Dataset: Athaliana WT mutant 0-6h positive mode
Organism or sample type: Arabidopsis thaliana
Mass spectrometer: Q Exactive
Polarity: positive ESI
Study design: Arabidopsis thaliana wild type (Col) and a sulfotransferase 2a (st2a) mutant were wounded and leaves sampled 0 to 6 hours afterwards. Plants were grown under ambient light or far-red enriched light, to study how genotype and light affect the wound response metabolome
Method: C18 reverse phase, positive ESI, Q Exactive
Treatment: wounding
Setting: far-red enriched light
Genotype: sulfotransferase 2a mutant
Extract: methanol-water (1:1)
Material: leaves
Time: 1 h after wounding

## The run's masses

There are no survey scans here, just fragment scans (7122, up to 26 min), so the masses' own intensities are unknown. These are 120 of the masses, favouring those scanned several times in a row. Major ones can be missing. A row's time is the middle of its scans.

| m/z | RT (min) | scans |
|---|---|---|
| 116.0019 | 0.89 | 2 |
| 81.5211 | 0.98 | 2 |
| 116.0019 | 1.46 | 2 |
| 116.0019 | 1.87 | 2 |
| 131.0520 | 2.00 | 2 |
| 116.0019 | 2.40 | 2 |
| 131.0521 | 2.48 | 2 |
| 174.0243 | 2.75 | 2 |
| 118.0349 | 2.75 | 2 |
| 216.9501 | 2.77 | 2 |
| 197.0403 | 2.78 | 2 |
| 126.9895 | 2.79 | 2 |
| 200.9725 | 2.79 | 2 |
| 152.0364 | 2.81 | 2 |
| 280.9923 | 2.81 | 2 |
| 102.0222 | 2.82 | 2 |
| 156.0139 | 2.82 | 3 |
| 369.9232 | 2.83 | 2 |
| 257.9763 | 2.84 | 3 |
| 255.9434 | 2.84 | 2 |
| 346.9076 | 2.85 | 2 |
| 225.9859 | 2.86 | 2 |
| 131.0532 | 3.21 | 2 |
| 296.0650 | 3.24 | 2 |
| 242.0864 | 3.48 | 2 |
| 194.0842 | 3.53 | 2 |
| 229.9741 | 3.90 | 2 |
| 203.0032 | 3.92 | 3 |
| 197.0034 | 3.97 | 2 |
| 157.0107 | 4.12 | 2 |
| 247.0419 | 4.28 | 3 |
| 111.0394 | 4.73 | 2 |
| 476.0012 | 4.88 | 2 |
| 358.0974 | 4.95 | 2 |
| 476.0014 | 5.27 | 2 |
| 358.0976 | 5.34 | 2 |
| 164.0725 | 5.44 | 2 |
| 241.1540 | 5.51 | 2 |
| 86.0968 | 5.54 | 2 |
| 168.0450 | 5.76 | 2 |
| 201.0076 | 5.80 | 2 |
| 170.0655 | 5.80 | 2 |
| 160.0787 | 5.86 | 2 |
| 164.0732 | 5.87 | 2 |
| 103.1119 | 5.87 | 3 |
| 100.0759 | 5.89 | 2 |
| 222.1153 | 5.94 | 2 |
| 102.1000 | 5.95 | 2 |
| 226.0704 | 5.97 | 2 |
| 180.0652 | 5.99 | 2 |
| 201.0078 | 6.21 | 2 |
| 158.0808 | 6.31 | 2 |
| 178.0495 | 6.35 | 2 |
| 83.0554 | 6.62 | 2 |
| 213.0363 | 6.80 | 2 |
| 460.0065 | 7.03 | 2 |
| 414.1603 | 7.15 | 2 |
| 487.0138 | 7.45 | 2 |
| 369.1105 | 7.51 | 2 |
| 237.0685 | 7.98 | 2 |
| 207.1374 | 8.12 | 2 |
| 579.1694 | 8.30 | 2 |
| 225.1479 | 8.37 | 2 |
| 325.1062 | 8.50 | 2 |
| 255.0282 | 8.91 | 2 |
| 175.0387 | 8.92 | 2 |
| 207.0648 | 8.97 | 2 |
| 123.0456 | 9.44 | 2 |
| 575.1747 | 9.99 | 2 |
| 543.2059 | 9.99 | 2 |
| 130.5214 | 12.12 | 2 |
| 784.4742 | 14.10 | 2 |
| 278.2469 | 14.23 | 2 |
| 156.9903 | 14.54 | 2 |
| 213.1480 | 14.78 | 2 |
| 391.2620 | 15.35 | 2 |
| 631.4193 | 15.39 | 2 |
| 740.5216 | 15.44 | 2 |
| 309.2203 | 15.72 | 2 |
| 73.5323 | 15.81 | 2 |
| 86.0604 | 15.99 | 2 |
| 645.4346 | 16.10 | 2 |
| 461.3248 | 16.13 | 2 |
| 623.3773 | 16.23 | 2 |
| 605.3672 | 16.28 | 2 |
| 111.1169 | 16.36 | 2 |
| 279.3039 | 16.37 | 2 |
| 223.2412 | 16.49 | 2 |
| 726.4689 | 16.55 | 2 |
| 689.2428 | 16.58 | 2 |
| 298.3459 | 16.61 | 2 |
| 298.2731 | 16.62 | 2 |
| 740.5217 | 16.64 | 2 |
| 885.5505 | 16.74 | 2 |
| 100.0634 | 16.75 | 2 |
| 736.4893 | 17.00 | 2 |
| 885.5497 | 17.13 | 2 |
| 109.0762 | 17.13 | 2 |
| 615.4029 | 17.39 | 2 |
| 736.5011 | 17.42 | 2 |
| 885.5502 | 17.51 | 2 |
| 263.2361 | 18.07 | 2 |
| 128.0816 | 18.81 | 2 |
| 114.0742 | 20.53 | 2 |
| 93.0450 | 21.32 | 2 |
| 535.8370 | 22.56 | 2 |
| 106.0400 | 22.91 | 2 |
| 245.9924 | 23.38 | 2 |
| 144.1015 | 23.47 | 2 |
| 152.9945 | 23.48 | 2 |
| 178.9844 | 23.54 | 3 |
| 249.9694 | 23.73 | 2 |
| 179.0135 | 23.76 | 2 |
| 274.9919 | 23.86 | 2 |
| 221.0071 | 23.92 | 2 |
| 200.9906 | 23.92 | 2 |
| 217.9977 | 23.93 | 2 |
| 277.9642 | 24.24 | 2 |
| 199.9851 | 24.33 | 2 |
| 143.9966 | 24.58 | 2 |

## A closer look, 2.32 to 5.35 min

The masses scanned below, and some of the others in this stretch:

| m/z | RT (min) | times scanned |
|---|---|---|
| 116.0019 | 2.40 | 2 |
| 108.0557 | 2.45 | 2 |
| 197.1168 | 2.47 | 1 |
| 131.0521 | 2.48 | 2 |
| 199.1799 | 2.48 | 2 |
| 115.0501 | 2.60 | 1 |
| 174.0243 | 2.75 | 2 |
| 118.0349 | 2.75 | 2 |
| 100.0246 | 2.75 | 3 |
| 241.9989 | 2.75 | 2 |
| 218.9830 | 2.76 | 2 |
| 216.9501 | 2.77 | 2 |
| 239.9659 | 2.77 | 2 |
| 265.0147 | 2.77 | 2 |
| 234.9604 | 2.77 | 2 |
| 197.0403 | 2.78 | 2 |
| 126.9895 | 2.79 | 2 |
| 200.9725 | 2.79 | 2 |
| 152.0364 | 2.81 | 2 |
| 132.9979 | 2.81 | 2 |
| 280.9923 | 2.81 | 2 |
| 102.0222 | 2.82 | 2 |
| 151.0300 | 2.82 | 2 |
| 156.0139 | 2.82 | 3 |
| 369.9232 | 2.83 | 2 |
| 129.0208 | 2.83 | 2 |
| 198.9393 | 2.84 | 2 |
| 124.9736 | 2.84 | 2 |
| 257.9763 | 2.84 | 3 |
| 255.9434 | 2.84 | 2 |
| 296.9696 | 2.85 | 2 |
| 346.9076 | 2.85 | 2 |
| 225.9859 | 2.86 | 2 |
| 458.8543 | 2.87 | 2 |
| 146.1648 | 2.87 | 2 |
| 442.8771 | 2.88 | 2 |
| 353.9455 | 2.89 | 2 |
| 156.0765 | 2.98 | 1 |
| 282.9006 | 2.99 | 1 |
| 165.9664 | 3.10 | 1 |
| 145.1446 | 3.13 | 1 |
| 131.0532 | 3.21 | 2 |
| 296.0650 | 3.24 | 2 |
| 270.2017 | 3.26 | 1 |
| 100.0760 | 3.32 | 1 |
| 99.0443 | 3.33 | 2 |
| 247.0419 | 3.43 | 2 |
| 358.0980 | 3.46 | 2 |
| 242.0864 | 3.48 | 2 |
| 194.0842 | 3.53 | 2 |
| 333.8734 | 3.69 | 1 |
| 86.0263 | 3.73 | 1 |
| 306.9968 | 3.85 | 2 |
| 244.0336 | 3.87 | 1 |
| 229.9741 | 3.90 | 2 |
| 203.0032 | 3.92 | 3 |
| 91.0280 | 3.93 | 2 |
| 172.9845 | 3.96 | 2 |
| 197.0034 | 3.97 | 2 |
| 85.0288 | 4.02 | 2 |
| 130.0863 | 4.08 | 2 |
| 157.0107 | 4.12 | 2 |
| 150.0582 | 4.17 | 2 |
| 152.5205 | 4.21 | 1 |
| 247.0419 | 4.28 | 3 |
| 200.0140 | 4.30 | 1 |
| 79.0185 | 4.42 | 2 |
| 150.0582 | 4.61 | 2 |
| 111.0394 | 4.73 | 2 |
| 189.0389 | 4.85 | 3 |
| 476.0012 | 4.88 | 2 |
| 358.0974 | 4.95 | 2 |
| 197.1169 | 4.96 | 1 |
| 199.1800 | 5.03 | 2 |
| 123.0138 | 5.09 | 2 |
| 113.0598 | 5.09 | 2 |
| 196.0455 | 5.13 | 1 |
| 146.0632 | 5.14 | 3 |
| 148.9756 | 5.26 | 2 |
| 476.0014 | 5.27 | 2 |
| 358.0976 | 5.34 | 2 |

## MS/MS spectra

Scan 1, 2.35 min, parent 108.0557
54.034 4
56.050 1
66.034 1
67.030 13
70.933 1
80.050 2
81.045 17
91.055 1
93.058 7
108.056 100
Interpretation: Ion formula C5H6N3+; adduct and structure open. Confidence 0.98.
Peak formulas, by exact mass:
- m/z 108.056 precursor
- m/z 81.045 C4H5N2+ (HCN lost)
- m/z 67.030 C3H3N2+ (C2H3N lost)
- m/z 66.034 C4H4N+ (CH2N2 lost)
- m/z 54.034 C3H4N+ (C2H2N2 lost)

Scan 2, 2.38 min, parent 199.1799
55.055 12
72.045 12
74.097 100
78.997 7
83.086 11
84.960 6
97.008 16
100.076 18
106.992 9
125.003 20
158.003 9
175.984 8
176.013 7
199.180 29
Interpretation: Likely formula C11H22N2O ([M+H]+, ion C11H23N2O+). Confidence 0.90. Likely class: Organic carbonic acids and derivatives.
Peak formulas, by exact mass:
- m/z 199.180 precursor
- m/z 100.076 C5H10NO+ (C6H13N lost)
- m/z 83.086 C6H11+
- m/z 74.097 C4H12N+
- m/z 72.045 C3H6NO+
- m/z 55.055 C4H7+
Candidates for C11H22N2O [M+H]+, with the chance of each:
- 3-cyclohexyl-1,1-diethylurea, CCN(CC)C(=O)NC1CCCCC1: 0.30
- something else: 0.70

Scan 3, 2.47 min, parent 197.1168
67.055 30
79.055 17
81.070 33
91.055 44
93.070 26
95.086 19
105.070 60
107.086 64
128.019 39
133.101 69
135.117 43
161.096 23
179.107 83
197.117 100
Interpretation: C11H16O3, [M+H]+: Loliolide or an isomer (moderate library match). CC1(C)CC(O)CC2(C)OC(=O)C=C12. Class: Organoheterocyclic compounds > Benzofurans.
Peak formulas, by exact mass:
- m/z 197.117 precursor
- m/z 179.107 C11H15O2+ (H2O lost)
- m/z 161.096 C11H13O+ (2 H2O lost)
- m/z 135.117 C10H15+ (CH2O3 lost)
- m/z 133.101 C10H13+ (CH2O2 + H2O lost)
- m/z 107.086 C8H11+ (C3H6O3 lost)
- m/z 105.070 C8H9+ (C3H8O3 lost)
- m/z 95.086 C7H11+
- m/z 93.070 C7H9+
- m/z 91.055 C7H7+
- m/z 81.070 C6H9+
- m/z 79.055 C6H7+

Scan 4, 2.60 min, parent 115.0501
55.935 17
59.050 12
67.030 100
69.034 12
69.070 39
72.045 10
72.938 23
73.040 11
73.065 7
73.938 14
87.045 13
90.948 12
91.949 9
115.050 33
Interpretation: Tentative composition C4H7N2O2+.

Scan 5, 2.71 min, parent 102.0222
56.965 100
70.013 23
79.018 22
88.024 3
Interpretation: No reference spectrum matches. Formula: undetermined. Losses from the precursor: C2H7N to 56.965.

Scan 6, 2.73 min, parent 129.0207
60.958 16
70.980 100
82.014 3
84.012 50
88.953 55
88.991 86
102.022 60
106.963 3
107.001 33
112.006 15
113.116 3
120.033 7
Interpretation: Reads as calcium adduct ion (CaC2H7N3O+). Confidence 0.54.

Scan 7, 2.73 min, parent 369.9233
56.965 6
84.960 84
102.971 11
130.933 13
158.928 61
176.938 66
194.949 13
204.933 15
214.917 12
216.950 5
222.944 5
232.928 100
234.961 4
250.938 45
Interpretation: Likely inorganic or metal-containing ion. Confidence 0.80.

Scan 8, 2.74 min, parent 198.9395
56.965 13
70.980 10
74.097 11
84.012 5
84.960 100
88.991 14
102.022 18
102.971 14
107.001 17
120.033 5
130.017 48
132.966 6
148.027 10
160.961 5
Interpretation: Reads as calcium adduct ion (CaCH3O9+). Confidence 0.56.

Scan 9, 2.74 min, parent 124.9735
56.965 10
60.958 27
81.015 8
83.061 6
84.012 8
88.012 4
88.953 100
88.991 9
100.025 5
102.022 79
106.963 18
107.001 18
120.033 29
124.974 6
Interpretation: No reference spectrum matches. Formula: undetermined. Losses from the precursor: H2O to 106.963, 2 H2O to 88.953, CH2O2 + H2O to 60.958.

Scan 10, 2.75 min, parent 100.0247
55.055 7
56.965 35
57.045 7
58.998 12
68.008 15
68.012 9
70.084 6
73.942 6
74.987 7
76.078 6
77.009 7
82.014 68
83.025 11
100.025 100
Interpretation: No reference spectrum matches. Formula: undetermined. Losses from the precursor: H2O to 82.014.

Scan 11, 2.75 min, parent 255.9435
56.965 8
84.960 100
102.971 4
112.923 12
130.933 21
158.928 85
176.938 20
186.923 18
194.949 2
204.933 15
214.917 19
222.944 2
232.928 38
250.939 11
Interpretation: Likely inorganic or metal-containing ion. Confidence 0.80.

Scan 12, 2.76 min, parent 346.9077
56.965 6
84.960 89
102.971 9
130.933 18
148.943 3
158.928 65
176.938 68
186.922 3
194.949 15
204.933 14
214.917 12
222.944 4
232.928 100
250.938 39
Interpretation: Likely inorganic or metal-containing ion. Confidence 0.80.

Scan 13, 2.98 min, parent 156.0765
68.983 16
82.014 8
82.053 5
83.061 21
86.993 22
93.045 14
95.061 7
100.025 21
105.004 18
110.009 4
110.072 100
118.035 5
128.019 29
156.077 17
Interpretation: Tentatively histidine, NC(Cc1c[nH]cn1)C(=O)O or a related isomer (C6H9N3O2, [M+H]+). Confidence 0.70. Likely class: Carboxylic acids and derivatives.
Peak formulas, by exact mass:
- m/z 156.077 precursor
- m/z 110.072 C5H8N3+ (CH2O2 lost)
- m/z 95.061 C5H7N2+ (CH3NO2 lost)
- m/z 93.045 C5H5N2+ (CH5NO2 lost)
- m/z 83.061 C4H7N2+ (C2H3NO2 lost)
Candidates for C6H9N3O2 [M+H]+, with the chance of each:
- histidine, NC(Cc1c[nH]cn1)C(=O)O: 0.31
- something else: 0.69

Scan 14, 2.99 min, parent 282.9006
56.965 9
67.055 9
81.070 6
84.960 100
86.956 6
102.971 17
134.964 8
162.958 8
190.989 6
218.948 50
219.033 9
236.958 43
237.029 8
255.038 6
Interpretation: Likely inorganic or metal-containing ion. Confidence 0.80.

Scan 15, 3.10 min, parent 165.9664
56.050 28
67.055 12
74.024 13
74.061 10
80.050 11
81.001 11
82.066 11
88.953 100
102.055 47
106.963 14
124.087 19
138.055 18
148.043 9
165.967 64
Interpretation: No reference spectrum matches. Formula: undetermined.

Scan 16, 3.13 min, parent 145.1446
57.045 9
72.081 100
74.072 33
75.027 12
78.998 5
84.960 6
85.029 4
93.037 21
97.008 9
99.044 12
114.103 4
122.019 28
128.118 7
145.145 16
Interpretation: Likely formula C6H16N4 ([M+H]+, ion C6H17N4+). Confidence 0.93. Likely class: Organonitrogen compounds. A better scan would help confirm this.
Peak formulas, by exact mass:
- m/z 145.145 precursor
- m/z 128.118 C6H14N3+ (NH3 lost)
- m/z 114.103 C5H12N3+ (CH5N lost)
- m/z 72.081 C4H10N+ (C2H7N3 lost)
- m/z 57.045 C2H5N2+ (C4H12N2 lost)
Candidates for C6H16N4 [M+H]+, with the chance of each:
- N6-Methylagmatine, CNC(=N)NCCCCN: 0.21
- something else: 0.79

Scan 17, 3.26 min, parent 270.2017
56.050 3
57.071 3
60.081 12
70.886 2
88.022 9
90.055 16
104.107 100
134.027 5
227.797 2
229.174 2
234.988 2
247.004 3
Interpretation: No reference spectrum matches. Formula: undetermined. Fragments with one fitting formula: 104.107 C5H14NO+, 60.081 C3H10N+.

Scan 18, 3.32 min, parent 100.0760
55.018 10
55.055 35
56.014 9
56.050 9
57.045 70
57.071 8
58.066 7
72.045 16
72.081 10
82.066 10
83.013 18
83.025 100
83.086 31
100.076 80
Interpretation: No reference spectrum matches. Formula: undetermined. Losses from the precursor: H2O to 82.066, C2H4 to 72.045, CH3NO to 55.055. Fragments with one fitting formula: 82.066 C5H8N+, 72.081 C4H10N+, 72.045 C3H6NO+, 58.066 C3H8N+, 57.071 C4H9+, 57.045 C2H5N2+, 56.050 C3H6N+, 56.014 C2H2NO+, 55.055 C4H7+, 55.018 C3H3O+.

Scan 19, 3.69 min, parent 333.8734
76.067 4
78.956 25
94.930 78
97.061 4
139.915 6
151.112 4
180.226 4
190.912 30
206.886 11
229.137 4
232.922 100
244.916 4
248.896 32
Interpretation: Likely inorganic or metal-containing ion. Confidence 0.80.

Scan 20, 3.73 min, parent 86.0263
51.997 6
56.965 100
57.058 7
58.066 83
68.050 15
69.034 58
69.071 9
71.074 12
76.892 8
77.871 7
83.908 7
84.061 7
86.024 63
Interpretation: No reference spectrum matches. Formula: undetermined.

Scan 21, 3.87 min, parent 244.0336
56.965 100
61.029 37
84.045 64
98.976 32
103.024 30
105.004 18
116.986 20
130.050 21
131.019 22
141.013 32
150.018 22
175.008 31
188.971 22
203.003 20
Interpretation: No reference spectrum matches. Formula: undetermined. Fragments with one fitting formula: 61.029 C2H5O2+.

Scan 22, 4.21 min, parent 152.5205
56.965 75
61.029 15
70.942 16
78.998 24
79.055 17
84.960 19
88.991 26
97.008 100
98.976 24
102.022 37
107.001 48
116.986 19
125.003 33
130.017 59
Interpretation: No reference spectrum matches. Formula: undetermined.

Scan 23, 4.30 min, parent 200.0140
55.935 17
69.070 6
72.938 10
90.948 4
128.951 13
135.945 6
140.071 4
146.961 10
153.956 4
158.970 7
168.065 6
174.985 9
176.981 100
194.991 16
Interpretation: Likely inorganic or metal-containing ion. Confidence 0.65.

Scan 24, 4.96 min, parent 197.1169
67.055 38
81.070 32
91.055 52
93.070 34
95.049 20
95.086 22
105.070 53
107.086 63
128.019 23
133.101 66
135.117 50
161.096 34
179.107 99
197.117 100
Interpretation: Tentative: Loliolide (C11H16O3, [M+H]+), O=C1C=C2C(C)(C)CC(O)CC2(C)O1, or a close isomer. Class: Organoheterocyclic compounds / Benzofurans.
Peak formulas, by exact mass:
- m/z 197.117 precursor
- m/z 179.107 C11H15O2+ (H2O lost)
- m/z 161.096 C11H13O+ (2 H2O lost)
- m/z 135.117 C10H15+ (CH2O3 lost)
- m/z 133.101 C10H13+ (CH2O2 + H2O lost)
- m/z 107.086 C8H11+ (C3H6O3 lost)
- m/z 105.070 C8H9+ (C3H8O3 lost)
- m/z 95.086 C7H11+
- m/z 95.049 C6H7O+
- m/z 93.070 C7H9+
- m/z 91.055 C7H7+
- m/z 81.070 C6H9+

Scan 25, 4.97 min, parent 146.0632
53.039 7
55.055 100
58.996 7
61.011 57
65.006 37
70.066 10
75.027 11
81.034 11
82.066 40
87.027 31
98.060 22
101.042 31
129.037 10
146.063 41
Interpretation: Ion formula C6H12NOS+; adduct and structure open. Confidence 1.00. Likely class: Sulfoxides.
Peak formulas, by exact mass:
- m/z 146.063 precursor
- m/z 129.037 C6H9OS+ (NH3 lost)
- m/z 101.042 C5H9S+ (CH3NO lost)
- m/z 98.060 C5H8NO+ (CH4S lost)
- m/z 87.027 C4H7S+ (C2H5NO lost)
- m/z 82.066 C5H8N+ (CH4OS lost)
- m/z 81.034 C5H5O+
- m/z 75.027 C3H7S+ (C3H5NO lost)
- m/z 70.066 C4H8N+ (C2H4OS lost)
- m/z 65.006 CH5OS+ (C5H7N lost)
- m/z 61.011 C2H5S+ (C4H7NO lost)
- m/z 58.996 C2H3S+ (C4H9NO lost)
- m/z 55.055 C4H7+ (C2H5NOS lost)
- m/z 53.039 C4H5+ (C2H7NOS lost)

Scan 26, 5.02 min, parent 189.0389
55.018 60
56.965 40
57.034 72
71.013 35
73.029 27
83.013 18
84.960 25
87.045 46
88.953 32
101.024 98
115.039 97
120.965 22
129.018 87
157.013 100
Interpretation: Ion formula C7H9O6+; adduct and structure open. Confidence 1.00.
Peak formulas, by exact mass:
- m/z 157.013 C6H5O5+ (CH4O lost)
- m/z 129.018 C5H5O4+ (C2H4O2 lost)
- m/z 115.039 C5H7O3+ (C2H2O3 lost)
- m/z 101.024 C4H5O3+ (C3H4O3 lost)
- m/z 87.045 C4H7O2+
- m/z 83.013 C4H3O2+
- m/z 73.029 C3H5O2+
- m/z 71.013 C3H3O2+
- m/z 57.034 C3H5O+
- m/z 55.018 C3H3O+

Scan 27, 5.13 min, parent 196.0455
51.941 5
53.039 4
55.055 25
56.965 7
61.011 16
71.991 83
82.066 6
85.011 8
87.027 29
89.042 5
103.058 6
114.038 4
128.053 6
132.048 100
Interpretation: Likely formula C6H13NO2S2 ([M+H]+, ion C6H14NO2S2+). Confidence 0.98.
Peak formulas, by exact mass:
- m/z 132.048 C5H10NOS+ (CH4OS lost)
- m/z 128.053 C6H10NS+
- m/z 114.038 C5H8NS+
- m/z 103.058 C5H11S+ (CH3NO2S lost)
- m/z 89.042 C4H9S+
- m/z 87.027 C4H7S+
- m/z 85.011 C4H5S+
- m/z 82.066 C5H8N+
- m/z 71.991 C2H2NS+
- m/z 61.011 C2H5S+
- m/z 55.055 C4H7+
- m/z 53.039 C4H5+

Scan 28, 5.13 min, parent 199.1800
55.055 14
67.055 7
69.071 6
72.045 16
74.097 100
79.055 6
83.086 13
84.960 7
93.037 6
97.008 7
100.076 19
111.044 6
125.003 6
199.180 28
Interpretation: Likely formula C11H22N2O ([M+H]+, ion C11H23N2O+). Confidence 0.97.
Peak formulas, by exact mass:
- m/z 199.180 precursor
- m/z 100.076 C5H10NO+ (C6H13N lost)
- m/z 83.086 C6H11+
- m/z 79.055 C6H7+
- m/z 74.097 C4H12N+
- m/z 72.045 C3H6NO+
- m/z 69.071 C5H9+
- m/z 67.055 C5H7+
- m/z 55.055 C4H7+
Candidates for C11H22N2O [M+H]+, with the chance of each:
- 3-cyclohexyl-1,1-diethylurea, CCN(CC)C(=O)NC1CCCCC1: 0.22
- 3-(cyclopentylmethyl)-1,1-diethylurea, CCN(CC)C(=O)NCC1CCCC1: 0.04
- something else: 0.74

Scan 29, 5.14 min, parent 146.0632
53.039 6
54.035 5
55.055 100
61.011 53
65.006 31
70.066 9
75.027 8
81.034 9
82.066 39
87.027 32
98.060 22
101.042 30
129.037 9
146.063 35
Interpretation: Ion formula C6H12NOS+; adduct and structure open. Confidence 1.00. Likely class: Sulfoxides.
Peak formulas, by exact mass:
- m/z 146.063 precursor
- m/z 129.037 C6H9OS+ (NH3 lost)
- m/z 101.042 C5H9S+ (CH3NO lost)
- m/z 98.060 C5H8NO+ (CH4S lost)
- m/z 87.027 C4H7S+ (C2H5NO lost)
- m/z 82.066 C5H8N+ (CH4OS lost)
- m/z 81.034 C5H5O+
- m/z 75.027 C3H7S+ (C3H5NO lost)
- m/z 70.066 C4H8N+ (C2H4OS lost)
- m/z 65.006 CH5OS+ (C5H7N lost)
- m/z 61.011 C2H5S+ (C4H7NO lost)
- m/z 55.055 C4H7+ (C2H5NOS lost)
- m/z 54.035 C3H4N+ (C3H8OS lost)
- m/z 53.039 C4H5+ (C2H7NOS lost)

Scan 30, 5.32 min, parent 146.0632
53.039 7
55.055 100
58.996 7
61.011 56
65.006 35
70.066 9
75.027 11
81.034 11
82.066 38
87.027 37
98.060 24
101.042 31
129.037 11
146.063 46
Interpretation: Ion formula C6H12NOS+; adduct and structure open. Confidence 1.00. Likely class: Sulfoxides.
Peak formulas, by exact mass:
- m/z 146.063 precursor
- m/z 129.037 C6H9OS+ (NH3 lost)
- m/z 101.042 C5H9S+ (CH3NO lost)
- m/z 98.060 C5H8NO+ (CH4S lost)
- m/z 87.027 C4H7S+ (C2H5NO lost)
- m/z 82.066 C5H8N+ (CH4OS lost)
- m/z 81.034 C5H5O+
- m/z 75.027 C3H7S+ (C3H5NO lost)
- m/z 70.066 C4H8N+ (C2H4OS lost)
- m/z 65.006 CH5OS+ (C5H7N lost)
- m/z 61.011 C2H5S+ (C4H7NO lost)
- m/z 58.996 C2H3S+ (C4H9NO lost)
- m/z 55.055 C4H7+ (C2H5NOS lost)
- m/z 53.039 C4H5+ (C2H7NOS lost)

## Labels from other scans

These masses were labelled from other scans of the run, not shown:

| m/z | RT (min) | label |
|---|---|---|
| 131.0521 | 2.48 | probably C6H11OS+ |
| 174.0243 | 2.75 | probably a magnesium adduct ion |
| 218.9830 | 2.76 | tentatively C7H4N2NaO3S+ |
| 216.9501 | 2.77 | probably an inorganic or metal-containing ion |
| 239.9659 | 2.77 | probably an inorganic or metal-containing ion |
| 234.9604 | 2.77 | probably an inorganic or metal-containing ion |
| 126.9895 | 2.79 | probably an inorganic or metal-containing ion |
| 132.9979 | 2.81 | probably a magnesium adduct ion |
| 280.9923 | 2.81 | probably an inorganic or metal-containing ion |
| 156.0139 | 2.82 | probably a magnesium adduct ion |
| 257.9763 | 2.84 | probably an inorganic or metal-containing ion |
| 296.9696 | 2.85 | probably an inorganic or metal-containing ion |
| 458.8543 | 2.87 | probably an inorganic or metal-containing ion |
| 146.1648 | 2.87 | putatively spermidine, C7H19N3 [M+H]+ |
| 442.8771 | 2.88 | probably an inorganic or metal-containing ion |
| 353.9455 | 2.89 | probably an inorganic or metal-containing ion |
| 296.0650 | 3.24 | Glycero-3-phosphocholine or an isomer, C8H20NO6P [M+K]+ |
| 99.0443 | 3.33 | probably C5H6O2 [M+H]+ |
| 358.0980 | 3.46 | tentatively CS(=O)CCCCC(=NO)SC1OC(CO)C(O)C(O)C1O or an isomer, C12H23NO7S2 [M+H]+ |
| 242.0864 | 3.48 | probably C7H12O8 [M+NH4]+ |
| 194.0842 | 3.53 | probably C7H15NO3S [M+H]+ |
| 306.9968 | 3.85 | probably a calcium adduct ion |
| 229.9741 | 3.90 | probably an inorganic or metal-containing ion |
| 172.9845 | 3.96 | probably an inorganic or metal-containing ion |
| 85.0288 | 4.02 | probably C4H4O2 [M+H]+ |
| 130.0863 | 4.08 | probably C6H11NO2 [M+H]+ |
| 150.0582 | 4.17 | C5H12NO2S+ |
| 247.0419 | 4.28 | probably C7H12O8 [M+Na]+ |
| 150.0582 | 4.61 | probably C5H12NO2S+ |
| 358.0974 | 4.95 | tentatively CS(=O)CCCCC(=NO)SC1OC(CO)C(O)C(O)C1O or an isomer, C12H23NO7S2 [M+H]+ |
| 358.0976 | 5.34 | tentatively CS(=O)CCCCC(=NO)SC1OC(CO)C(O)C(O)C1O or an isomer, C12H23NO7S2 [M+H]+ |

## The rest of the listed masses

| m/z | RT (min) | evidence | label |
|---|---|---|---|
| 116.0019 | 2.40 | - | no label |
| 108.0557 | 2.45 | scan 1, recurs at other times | C5H6N3+ (perhaps background, or a peak's tail) |
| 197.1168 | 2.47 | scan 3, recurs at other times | tentatively Loliolide or an isomer, C11H16O3 [M+H]+ (perhaps background, or a peak's tail) |
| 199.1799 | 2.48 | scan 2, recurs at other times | probably C11H22N2O [M+H]+ (perhaps background, or a peak's tail) |
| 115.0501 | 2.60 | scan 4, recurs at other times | tentatively C4H7N2O2+ (perhaps background, or a peak's tail) |
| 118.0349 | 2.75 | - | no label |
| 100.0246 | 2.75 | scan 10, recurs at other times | no label (perhaps background, or a peak's tail) |
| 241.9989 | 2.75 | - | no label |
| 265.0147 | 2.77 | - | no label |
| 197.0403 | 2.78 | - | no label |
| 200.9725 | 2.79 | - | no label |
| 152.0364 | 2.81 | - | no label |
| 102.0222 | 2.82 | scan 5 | no label |
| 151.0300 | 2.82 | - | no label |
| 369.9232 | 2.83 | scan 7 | probably an inorganic or metal-containing ion |
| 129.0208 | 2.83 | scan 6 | probably a calcium adduct ion |
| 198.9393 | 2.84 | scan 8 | probably a calcium adduct ion |
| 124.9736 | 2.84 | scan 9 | no label |
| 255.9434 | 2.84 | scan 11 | probably an inorganic or metal-containing ion |
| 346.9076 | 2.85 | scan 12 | probably an inorganic or metal-containing ion |
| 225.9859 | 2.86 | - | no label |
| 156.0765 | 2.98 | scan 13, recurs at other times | tentatively histidine or an isomer, C6H9N3O2 [M+H]+ (perhaps background, or a peak's tail) |
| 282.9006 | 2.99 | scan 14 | probably an inorganic or metal-containing ion |
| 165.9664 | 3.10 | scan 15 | no label |
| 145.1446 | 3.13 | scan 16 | probably C6H16N4 [M+H]+ |
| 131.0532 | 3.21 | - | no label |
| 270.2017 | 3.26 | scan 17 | no label |
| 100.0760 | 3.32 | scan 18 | no label |
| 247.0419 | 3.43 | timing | probably [M+Na]+ of the molecule that gives 242.0864 (C7H12O8) |
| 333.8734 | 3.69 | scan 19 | probably an inorganic or metal-containing ion |
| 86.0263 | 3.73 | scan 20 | no label |
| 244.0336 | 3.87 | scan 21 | no label |
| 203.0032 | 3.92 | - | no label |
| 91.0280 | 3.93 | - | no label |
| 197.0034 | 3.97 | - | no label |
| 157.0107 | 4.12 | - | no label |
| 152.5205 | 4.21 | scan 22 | no label |
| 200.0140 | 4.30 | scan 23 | probably an inorganic or metal-containing ion |
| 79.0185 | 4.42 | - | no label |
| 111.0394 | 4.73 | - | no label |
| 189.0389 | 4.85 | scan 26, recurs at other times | C7H9O6+ (perhaps background, or a peak's tail) |
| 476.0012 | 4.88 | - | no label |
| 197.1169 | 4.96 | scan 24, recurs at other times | tentatively Loliolide or an isomer, C11H16O3 [M+H]+ (perhaps background, or a peak's tail) |
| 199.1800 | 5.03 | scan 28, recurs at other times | probably C11H22N2O [M+H]+ (perhaps background, or a peak's tail) |
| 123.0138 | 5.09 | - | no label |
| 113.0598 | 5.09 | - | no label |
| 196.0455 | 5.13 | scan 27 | probably C6H13NO2S2 [M+H]+ |
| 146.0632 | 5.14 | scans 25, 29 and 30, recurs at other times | C6H12NOS+ (perhaps background, or a peak's tail) |
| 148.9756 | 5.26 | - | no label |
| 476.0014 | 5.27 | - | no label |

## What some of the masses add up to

- At 3.48 min, 2 masses probably come from one molecule, C7H12O8: 242.0864 [M+NH4]+ and 247.0419 [M+Na]+.